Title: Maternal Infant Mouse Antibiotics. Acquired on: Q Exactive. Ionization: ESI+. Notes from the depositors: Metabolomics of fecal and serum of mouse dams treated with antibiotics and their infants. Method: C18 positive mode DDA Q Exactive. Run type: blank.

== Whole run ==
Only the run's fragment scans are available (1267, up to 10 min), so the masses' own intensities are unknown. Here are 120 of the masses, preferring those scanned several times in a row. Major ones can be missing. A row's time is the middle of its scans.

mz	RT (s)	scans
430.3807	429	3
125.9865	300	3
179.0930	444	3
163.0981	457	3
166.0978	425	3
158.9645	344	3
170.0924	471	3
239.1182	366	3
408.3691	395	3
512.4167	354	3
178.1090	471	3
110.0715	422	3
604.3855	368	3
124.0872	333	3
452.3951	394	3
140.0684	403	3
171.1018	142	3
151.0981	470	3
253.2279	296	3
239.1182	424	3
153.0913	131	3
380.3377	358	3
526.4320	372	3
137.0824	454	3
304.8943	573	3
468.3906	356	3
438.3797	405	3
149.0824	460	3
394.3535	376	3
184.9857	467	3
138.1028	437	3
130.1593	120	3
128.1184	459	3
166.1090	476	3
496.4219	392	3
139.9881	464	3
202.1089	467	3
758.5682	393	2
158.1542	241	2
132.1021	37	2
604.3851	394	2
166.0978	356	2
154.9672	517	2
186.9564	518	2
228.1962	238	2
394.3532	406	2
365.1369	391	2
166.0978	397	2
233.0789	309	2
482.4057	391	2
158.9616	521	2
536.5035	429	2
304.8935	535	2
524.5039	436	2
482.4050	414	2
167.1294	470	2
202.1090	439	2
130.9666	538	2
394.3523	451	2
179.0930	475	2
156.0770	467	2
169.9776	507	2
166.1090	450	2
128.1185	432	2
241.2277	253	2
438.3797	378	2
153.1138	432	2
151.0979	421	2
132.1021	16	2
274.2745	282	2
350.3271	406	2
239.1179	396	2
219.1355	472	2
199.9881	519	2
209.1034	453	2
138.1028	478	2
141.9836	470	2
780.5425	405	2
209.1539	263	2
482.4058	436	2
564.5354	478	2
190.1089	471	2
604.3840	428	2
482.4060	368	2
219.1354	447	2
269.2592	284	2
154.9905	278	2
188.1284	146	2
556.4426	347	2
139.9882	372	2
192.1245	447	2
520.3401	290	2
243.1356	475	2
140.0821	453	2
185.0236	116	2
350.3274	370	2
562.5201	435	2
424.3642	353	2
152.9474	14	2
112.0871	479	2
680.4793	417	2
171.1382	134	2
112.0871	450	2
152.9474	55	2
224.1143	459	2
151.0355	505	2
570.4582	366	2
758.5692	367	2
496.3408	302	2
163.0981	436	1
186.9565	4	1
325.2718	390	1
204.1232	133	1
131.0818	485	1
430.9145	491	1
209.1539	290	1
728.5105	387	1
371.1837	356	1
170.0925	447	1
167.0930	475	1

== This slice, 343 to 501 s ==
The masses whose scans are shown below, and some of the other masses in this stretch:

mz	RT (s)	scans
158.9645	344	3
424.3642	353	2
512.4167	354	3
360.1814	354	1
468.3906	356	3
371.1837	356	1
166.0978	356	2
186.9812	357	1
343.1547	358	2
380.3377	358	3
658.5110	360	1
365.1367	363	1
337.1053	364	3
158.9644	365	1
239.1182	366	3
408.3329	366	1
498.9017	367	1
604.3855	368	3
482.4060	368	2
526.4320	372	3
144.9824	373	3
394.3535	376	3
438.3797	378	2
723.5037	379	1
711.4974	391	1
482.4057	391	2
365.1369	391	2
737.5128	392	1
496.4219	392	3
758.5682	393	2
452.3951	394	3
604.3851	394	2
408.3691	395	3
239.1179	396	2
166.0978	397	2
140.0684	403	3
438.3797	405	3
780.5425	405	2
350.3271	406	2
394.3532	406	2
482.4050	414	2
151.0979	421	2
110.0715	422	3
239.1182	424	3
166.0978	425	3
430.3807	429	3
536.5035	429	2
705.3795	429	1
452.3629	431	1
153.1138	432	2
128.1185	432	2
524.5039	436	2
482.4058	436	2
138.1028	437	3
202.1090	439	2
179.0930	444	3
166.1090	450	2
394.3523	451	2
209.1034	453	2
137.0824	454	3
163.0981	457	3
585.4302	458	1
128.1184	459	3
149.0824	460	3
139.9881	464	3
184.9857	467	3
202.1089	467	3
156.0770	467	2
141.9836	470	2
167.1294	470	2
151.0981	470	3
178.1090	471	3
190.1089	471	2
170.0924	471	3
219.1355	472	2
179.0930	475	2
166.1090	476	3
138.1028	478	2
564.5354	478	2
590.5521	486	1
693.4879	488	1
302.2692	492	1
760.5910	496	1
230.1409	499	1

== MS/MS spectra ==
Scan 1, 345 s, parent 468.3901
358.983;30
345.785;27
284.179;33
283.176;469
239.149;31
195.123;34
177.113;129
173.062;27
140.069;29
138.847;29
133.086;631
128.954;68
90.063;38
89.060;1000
Ion C24H54NO7+, likely [M+NH4]+ of C24H50O7; structure open. Class: Organooxygen compounds.
Structure candidates for C24H50O7 [M+NH4]+, most likely first: Hexaethylene glycol monododecyl ether, CCCCCCCCCCCCOCCOCCOCCOCCOCCOCCO 0.38 | CCCCCCCCCCC(C)OCCOCCOCCOCCOCCOCCO (in silico) 0.05 | none of these 0.57
Peak assignments: 283.176: C12H27O7+

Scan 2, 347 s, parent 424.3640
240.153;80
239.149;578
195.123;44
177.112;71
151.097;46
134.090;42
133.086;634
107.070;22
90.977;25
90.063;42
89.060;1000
[M+NH4]+ of C22H46O6; probably Laureth-5, CCCCCCCCCCCCOCCOCCOCCOCCOCCO or a near isomer. Class: Organooxygen compounds.
Structure candidates for C22H46O6 [M+NH4]+, most likely first: Laureth-5, CCCCCCCCCCCCOCCOCCOCCOCCOCCO 0.49 | CCCCCCCCCCC(C)OCCOCCOCCOCCOCCO 0.17 | CCCCCCCCCC(CC)OCCOCCOCCOCCOCCO 0.09 | CCCCCCCC(CCCC)OCCOCCOCCOCCOCCO 0.04 | none of these 0.21
Peak assignments: 239.149: C10H23O6+ | 195.123: C8H19O5+ | 151.097: C6H15O4+

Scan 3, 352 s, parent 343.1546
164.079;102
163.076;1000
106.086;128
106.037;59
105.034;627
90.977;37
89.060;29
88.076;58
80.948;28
[M+H]+ of C20H22O5; best candidate, uncertain: Di(propylene glycol) dibenzoate, CC(COCC(C)OC(=O)c1ccccc1)OC(=O)c1ccccc1. A better scan would help confirm this.
Structure candidates for C20H22O5 [M+H]+, most likely first: Di(propylene glycol) dibenzoate, CC(COCC(C)OC(=O)c1ccccc1)OC(=O)c1ccccc1 0.52 | 1-(1-benzoyloxypropoxy)propyl benzoate, CCC(OC(=O)c1ccccc1)OC(CC)OC(=O)c1ccccc1 0.14 | 2-(2-benzoyloxypropoxy)propyl benzoate, CC(COC(=O)c1ccccc1)OCC(C)OC(=O)c1ccccc1 0.09 | 3-(3-benzoyloxypropoxy)propyl benzoate, O=C(OCCCOCCCOC(=O)c1ccccc1)c1ccccc1 0.05 | 2-(1-benzoyloxypropan-2-yloxy)propyl benzoate, CC(COC(=O)c1ccccc1)OC(C)COC(=O)c1ccccc1 0.04 | none of these 0.16
Peak assignments: 163.076: C10H11O2+ | 105.034: C7H5O+

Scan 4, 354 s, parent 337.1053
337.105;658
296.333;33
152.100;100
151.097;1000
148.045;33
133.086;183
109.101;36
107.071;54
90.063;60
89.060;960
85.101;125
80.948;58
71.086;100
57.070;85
Tentative composition C18H18NaO5+. This ion alone may not settle the call.
Peak assignments: 337.105: precursor | 107.071: C4H11O3+ | 85.101: C6H13+ | 71.086: C5H11+ | 57.070: C4H9+

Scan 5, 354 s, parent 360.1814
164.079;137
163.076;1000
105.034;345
[M+NH4]+ of C20H22O5; best candidate, uncertain: Di(propylene glycol) dibenzoate, CC(COCC(C)OC(=O)c1ccccc1)OC(=O)c1ccccc1. Class: Benzene and substituted derivatives.
Structure candidates for C20H22O5 [M+NH4]+, most likely first: Di(propylene glycol) dibenzoate, CC(COCC(C)OC(=O)c1ccccc1)OC(=O)c1ccccc1 0.63 | 2-(2-benzoyloxypropoxy)propyl benzoate, CC(COC(=O)c1ccccc1)OCC(C)OC(=O)c1ccccc1 0.14 | 2-(1-benzoyloxypropan-2-yloxy)propyl benzoate, CC(COC(=O)c1ccccc1)OC(C)COC(=O)c1ccccc1 0.06 | 3-(3-benzoyloxypropoxy)propyl benzoate, O=C(OCCCOCCCOC(=O)c1ccccc1)c1ccccc1 0.04 | none of these 0.13
Peak assignments: 163.076: C10H11O2+ | 105.034: C7H5O+

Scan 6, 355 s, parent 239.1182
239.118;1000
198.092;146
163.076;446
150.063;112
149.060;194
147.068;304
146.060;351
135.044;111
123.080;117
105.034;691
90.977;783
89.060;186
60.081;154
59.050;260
Tentative composition C15H15N2O+. This spectrum alone may not be enough to confirm it.

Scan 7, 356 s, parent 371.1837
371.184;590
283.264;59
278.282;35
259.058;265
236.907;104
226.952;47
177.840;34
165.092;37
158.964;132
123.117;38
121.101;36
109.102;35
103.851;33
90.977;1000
Composition C20H28NaO5+; not identified further. This ion alone may not settle the call. Much of the strong signal is not assigned to this ion.

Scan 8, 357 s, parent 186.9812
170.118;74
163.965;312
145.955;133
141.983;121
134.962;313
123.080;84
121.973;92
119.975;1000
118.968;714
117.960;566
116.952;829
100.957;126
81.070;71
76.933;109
Reads as inorganic or metal-containing ion.

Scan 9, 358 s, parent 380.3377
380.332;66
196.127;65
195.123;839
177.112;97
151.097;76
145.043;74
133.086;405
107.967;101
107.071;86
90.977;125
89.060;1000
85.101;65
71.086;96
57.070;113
[M+NH4]+ of C20H42O5; a weak lead is 3,6,9,12-Tetraoxatetracosan-1-ol, CCCCCCCCCCCCOCCOCCOCCOCCO or something close to it. Class: Organooxygen compounds.
Peak assignments: 195.123: C8H19O5+ | 151.097: C6H15O4+ | 107.071: C4H11O3+ | 85.101: C6H13+ | 71.086: C5H11+ | 57.070: C4H9+

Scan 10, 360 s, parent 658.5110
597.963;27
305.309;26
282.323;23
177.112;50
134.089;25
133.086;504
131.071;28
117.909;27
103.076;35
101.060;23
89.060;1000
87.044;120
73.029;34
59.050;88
Ion C33H72NO11+, likely [M+NH4]+ of C33H68O11; structure open. Class: Organooxygen compounds.
Structure candidates for C33H68O11 [M+NH4]+, most likely first: C13-Alcohol-10-ethoxylate, CCCCCCCCCCCCCOCCOCCOCCOCCOCCOCCOCCOCCOCCOCCO 0.23 | CCCCCCCCCCCC(C)OCCOCCOCCOCCOCCOCCOCCOCCOCCOCCO 0.20 | CC(C)CCCCCCCCCCOCCOCCOCCOCCOCCOCCOCCOCCOCCOCCO 0.05 | none of these 0.52
Peak assignments: 177.112: C8H17O4+ | 133.086: C6H13O3+ | 89.060: C4H9O2+ | 87.044: C4H7O2+ | 59.050: C3H7O+

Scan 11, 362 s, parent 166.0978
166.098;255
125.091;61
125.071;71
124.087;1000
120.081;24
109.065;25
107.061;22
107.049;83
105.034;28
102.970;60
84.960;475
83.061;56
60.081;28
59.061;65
Ion C8H12N3O+, likely [M+H]+ of C8H11N3O; structure open.
Peak assignments: 166.098: precursor | 125.071: C6H9N2O+ | 124.087: C6H10N3+ | 107.049: C7H7O+ | 83.061: C4H7N2+ | 59.061: C2H7N2+

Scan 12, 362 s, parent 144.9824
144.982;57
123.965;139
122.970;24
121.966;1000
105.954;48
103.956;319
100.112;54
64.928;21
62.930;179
Reads as inorganic or metal-containing ion.

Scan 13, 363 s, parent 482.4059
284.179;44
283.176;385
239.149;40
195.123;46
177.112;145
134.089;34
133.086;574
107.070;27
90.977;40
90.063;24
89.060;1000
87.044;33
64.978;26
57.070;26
Ion C25H56NO7+, likely [M+NH4]+ of C25H52O7; structure open. Class: Organooxygen compounds.
Structure candidates for C25H52O7 [M+NH4]+, most likely first: CCCCCCCCCCCCCOCCOCCOCCOCCOCCOCCO 0.27 | CCCCCCCCCCCC(C)OCCOCCOCCOCCOCCOCCO (in silico) 0.08 | none of these 0.65
Peak assignments: 283.176: C12H27O7+ | 239.149: C10H23O6+ | 195.123: C8H19O5+

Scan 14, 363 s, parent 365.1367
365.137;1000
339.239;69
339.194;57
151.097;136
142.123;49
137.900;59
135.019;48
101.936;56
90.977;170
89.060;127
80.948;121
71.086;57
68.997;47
Composition C20H22NaO5+; not identified further. This ion alone may not settle the call.

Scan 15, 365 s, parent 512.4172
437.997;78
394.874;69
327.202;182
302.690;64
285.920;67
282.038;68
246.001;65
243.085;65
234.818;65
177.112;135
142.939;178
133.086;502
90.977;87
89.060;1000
Ion C26H58NO8+, likely [M+NH4]+ of C26H54O8; structure open. Class: Organooxygen compounds. A better scan would help confirm this.
Structure candidates for C26H54O8 [M+NH4]+, most likely first: Dodecylheptaglycol, CCCCCCCCCCCCOCCOCCOCCOCCOCCOCCOCCO 0.34 | none of these 0.66
Peak assignments: 327.202: C14H31O8+ | 177.112: C8H17O4+ | 133.086: C6H13O3+ | 89.060: C4H9O2+

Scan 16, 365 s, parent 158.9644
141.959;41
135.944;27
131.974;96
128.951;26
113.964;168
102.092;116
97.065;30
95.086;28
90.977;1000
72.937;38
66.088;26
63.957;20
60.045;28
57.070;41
Reads as salt cluster ion.

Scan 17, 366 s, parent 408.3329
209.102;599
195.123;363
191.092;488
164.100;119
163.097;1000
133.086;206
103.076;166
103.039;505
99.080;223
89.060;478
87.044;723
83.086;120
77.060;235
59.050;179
Ion C21H46NO6+, likely [M+NH4]+ of C21H42O6; structure open.
Peak assignments: 209.102: C8H17O6+ | 195.123: C8H19O5+ | 191.092: C8H15O5+ | 163.097: C7H15O4+ | 103.076: C5H11O2+ | 103.039: C4H7O3+ | 99.080: C6H11O+ | 87.044: C4H7O2+ | 83.086: C6H11+ | 77.060: C3H9O2+ | 59.050: C3H7O+

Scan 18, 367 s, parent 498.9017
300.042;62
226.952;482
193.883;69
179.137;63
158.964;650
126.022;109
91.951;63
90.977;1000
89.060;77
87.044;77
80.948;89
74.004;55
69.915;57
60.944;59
Reads as salt cluster ion.

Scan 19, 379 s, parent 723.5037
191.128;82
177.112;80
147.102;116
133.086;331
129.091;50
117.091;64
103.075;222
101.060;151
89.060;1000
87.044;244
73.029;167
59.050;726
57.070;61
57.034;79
Fragments with one fitting formula: 147.102 C7H15O3+, 133.086 C6H13O3+, 129.091 C7H13O2+, 117.091 C6H13O2+, 103.075 C5H11O2+, 101.060 C5H9O2+, 89.060 C4H9O2+, 87.044 C4H7O2+, 73.029 C3H5O2+, 59.050 C3H7O+, 57.070 C4H9+, 57.034 C3H5O+. Formula candidates: C41H71O10+ 0.31. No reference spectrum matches.

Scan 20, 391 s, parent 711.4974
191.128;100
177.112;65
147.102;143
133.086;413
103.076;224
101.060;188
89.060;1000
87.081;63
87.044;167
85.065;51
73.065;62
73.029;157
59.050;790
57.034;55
Tentative composition C38H73NaO8P+. This ion alone may not settle the call.
Peak assignments: 191.128: C9H19O4+ | 147.102: C7H15O3+ | 103.076: C5H11O2+ | 101.060: C5H9O2+ | 87.081: C5H11O+ | 87.044: C4H7O2+ | 85.065: C5H9O+ | 73.065: C4H9O+ | 73.029: C3H5O2+ | 59.050: C3H7O+ | 57.034: C3H5O+

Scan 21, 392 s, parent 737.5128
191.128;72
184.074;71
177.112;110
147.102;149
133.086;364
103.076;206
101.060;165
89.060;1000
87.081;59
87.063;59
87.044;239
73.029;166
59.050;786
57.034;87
Fragments with one fitting formula: 147.102 C7H15O3+, 133.086 C6H13O3+, 103.076 C5H11O2+, 101.060 C5H9O2+, 89.060 C4H9O2+, 87.081 C5H11O+, 87.044 C4H7O2+, 73.029 C3H5O2+, 59.050 C3H7O+, 57.034 C3H5O+. No confident formula. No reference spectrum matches.

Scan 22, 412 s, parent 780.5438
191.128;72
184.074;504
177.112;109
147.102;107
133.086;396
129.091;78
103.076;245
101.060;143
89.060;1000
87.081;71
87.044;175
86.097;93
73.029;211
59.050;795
Fragments with one fitting formula: 147.102 C7H15O3+, 133.086 C6H13O3+, 129.091 C7H13O2+, 103.076 C5H11O2+, 101.060 C5H9O2+, 89.060 C4H9O2+, 87.081 C5H11O+, 87.044 C4H7O2+, 86.097 C5H12N+, 73.029 C3H5O2+, 59.050 C3H7O+. No confident formula. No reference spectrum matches.

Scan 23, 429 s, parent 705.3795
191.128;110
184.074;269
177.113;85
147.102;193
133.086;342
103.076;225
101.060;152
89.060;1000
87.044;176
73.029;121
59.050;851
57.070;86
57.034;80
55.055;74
Fragments with one fitting formula: 147.102 C7H15O3+, 133.086 C6H13O3+, 103.076 C5H11O2+, 101.060 C5H9O2+, 89.060 C4H9O2+, 87.044 C4H7O2+, 73.029 C3H5O2+, 59.050 C3H7O+, 57.070 C4H9+, 57.034 C3H5O+, 55.055 C4H7+. No confident formula. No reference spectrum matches.

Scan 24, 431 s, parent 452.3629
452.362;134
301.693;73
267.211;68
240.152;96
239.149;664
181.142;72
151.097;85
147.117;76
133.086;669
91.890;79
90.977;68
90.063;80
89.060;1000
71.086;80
Fragments with one fitting formula: 151.097 C6H15O4+, 147.117 C11H15+, 133.086 C6H13O3+, 89.060 C4H9O2+, 71.086 C5H11+. No confident formula. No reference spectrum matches.

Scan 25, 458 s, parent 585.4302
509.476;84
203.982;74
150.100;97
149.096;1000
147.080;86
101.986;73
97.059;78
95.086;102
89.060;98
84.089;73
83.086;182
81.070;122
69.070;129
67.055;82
[M+H]+ of C40H56O3; a weak lead is Antheraxanthin, CC(C=CC=C(C)C=CC1=C(C)CC(O)CC1(C)C)=CC=CC=C(C)C=CC=C(C)C=CC12OC1(C)CC(O)CC2(C)C or something close to it. A better scan would help confirm this.
Structure candidates for C40H56O3 [M+H]+, most likely first: Antheraxanthin, CC(C=CC=C(C)C=CC1=C(C)CC(O)CC1(C)C)=CC=CC=C(C)C=CC=C(C)C=CC12OC1(C)CC(O)CC2(C)C 0.28 | Flavoxanthin, CC(C=CC=C(C)C=CC1C(C)=CC(O)CC1(C)C)=CC=CC=C(C)C=CC=C(C)C1C=C2C(C)(C)CC(O)CC2(C)O1 0.08 | CC(C=CC=C(C)C=CC1C(C)=CC(O)CC1(C)C)=CC=CC=C(C)C=CC=C(C)C=CC1(O)C(C)=CC(O)CC1(C)C 0.04 | none of these 0.60
Peak assignments: 149.096: C10H13O+ | 147.080: C10H11O+ | 95.086: C7H11+ | 83.086: C6H11+ | 81.070: C6H9+ | 69.070: C5H9+ | 67.055: C5H7+

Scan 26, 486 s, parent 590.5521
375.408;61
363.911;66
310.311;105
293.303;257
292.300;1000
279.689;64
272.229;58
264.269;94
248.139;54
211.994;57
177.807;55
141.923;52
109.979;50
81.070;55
Tentative composition C38H72NO3+.
Peak assignments: 310.311: C20H40NO+ | 292.300: C20H38N+ | 264.269: C18H34N+ | 81.070: C6H9+

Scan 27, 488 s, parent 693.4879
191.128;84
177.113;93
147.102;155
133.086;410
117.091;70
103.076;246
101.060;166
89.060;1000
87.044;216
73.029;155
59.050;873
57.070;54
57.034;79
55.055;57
Fragments with one fitting formula: 147.102 C7H15O3+, 133.086 C6H13O3+, 117.091 C6H13O2+, 103.076 C5H11O2+, 101.060 C5H9O2+, 89.060 C4H9O2+, 87.044 C4H7O2+, 73.029 C3H5O2+, 59.050 C3H7O+, 57.070 C4H9+, 57.034 C3H5O+, 55.055 C4H7+. No confident formula. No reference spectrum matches.

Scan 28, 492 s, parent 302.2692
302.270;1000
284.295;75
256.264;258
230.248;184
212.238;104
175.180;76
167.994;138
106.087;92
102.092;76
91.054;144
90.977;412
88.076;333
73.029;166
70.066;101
Tentative composition C17H36NO3+.
Peak assignments: 302.270: precursor | 256.264: C16H34NO+ | 230.248: C14H32NO+ | 212.238: C14H30N+ | 106.087: C4H12NO2+ | 102.092: C5H12NO+ | 91.054: C7H7+ | 88.076: C4H10NO+ | 73.029: C3H5O2+ | 70.066: C4H8N+

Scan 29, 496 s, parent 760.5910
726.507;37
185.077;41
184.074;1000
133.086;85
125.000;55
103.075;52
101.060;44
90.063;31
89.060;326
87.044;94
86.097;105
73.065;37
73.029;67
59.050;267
Fragments with one fitting formula: 133.086 C6H13O3+, 103.075 C5H11O2+, 89.060 C4H9O2+, 87.044 C4H7O2+, 86.097 C5H12N+, 73.029 C3H5O2+, 59.050 C3H7O+. No confident formula. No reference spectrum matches.

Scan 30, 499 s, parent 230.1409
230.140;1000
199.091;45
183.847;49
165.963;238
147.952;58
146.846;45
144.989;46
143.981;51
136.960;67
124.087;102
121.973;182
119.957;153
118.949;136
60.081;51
Tentative composition C12H16N5+. This spectrum alone may not be enough to confirm it.

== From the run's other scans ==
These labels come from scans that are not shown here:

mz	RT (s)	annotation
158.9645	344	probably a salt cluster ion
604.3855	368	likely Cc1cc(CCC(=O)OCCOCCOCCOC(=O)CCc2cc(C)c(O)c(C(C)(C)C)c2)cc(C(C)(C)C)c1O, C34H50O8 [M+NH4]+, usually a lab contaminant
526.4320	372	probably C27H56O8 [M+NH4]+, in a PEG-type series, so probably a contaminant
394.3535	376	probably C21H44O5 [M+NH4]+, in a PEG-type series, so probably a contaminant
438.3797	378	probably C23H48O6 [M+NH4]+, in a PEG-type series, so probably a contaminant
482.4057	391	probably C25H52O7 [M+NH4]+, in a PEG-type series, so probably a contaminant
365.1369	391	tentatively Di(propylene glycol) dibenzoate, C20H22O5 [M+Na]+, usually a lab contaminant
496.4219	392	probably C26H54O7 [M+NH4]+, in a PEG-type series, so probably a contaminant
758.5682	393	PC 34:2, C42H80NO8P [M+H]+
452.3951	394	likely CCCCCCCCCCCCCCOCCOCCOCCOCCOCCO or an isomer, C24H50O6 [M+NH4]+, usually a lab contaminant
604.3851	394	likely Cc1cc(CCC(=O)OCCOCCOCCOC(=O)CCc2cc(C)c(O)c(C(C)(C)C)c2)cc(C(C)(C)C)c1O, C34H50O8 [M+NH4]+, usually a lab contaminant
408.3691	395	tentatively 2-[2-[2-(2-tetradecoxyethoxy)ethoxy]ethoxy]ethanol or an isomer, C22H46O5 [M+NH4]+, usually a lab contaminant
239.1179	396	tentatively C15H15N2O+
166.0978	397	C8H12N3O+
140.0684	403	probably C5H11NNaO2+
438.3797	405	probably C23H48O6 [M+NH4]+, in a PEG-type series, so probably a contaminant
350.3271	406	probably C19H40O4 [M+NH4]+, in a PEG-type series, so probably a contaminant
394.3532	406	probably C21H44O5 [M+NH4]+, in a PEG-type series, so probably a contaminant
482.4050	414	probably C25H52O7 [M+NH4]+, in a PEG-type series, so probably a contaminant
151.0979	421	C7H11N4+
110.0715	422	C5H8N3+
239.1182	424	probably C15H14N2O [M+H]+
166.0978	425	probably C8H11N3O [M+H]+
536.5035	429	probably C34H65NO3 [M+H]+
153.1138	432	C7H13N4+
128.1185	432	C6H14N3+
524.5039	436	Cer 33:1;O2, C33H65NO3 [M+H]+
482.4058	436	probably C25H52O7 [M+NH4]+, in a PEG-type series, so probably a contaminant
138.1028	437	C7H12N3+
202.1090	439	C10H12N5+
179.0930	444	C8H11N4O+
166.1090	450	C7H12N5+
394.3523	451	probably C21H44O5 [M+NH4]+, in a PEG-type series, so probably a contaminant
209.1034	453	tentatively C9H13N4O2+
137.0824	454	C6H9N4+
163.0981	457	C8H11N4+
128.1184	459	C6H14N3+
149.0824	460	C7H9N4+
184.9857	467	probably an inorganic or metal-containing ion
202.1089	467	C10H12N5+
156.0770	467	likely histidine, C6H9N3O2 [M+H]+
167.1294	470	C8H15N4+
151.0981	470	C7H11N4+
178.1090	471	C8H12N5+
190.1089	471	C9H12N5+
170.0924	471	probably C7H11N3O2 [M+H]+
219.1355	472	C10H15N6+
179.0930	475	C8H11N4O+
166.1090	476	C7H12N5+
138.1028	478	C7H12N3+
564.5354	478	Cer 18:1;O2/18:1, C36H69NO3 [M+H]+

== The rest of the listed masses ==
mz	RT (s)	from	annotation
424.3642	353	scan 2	likely Laureth-5 or an isomer, C22H46O6 [M+NH4]+, usually a lab contaminant
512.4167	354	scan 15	probably C26H54O8 [M+NH4]+, in a PEG-type series, so probably a contaminant
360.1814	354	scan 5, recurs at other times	tentatively Di(propylene glycol) dibenzoate, C20H22O5 [M+NH4]+, usually a lab contaminant (perhaps background, or a peak's tail)
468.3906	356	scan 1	probably C24H50O7 [M+NH4]+, in a PEG-type series, so probably a contaminant
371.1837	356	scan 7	probably C20H28NaO5+ (the spectrum may be mixed)
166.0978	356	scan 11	probably C8H11N3O [M+H]+
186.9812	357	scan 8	probably an inorganic or metal-containing ion
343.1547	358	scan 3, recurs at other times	tentatively Di(propylene glycol) dibenzoate, C20H22O5 [M+H]+, usually a lab contaminant (perhaps background, or a peak's tail)
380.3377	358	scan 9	tentatively 3,6,9,12-Tetraoxatetracosan-1-ol or an isomer, C20H42O5 [M+NH4]+, usually a lab contaminant
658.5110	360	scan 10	probably C33H68O11 [M+NH4]+
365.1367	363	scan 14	probably C20H22NaO5+
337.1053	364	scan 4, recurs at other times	tentatively C18H18NaO5+ (perhaps background, or a peak's tail)
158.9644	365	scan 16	probably a salt cluster ion
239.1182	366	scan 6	tentatively C15H15N2O+
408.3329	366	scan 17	probably C21H42O6 [M+NH4]+
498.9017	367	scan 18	probably a salt cluster ion
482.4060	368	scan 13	probably C25H52O7 [M+NH4]+, in a PEG-type series, so probably a contaminant
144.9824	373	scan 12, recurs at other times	probably an inorganic or metal-containing ion (perhaps background, or a peak's tail)
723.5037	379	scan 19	unlabelled
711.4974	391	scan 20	tentatively C38H73NaO8P+
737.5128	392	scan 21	unlabelled
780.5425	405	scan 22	unlabelled
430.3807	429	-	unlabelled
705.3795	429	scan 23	unlabelled
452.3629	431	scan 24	unlabelled
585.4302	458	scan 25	tentatively Antheraxanthin or an isomer, C40H56O3 [M+H]+
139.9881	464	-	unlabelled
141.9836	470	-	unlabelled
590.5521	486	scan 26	tentatively C38H72NO3+
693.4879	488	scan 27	unlabelled
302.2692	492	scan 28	tentatively C17H36NO3+
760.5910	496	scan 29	unlabelled
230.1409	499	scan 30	tentatively C12H16N5+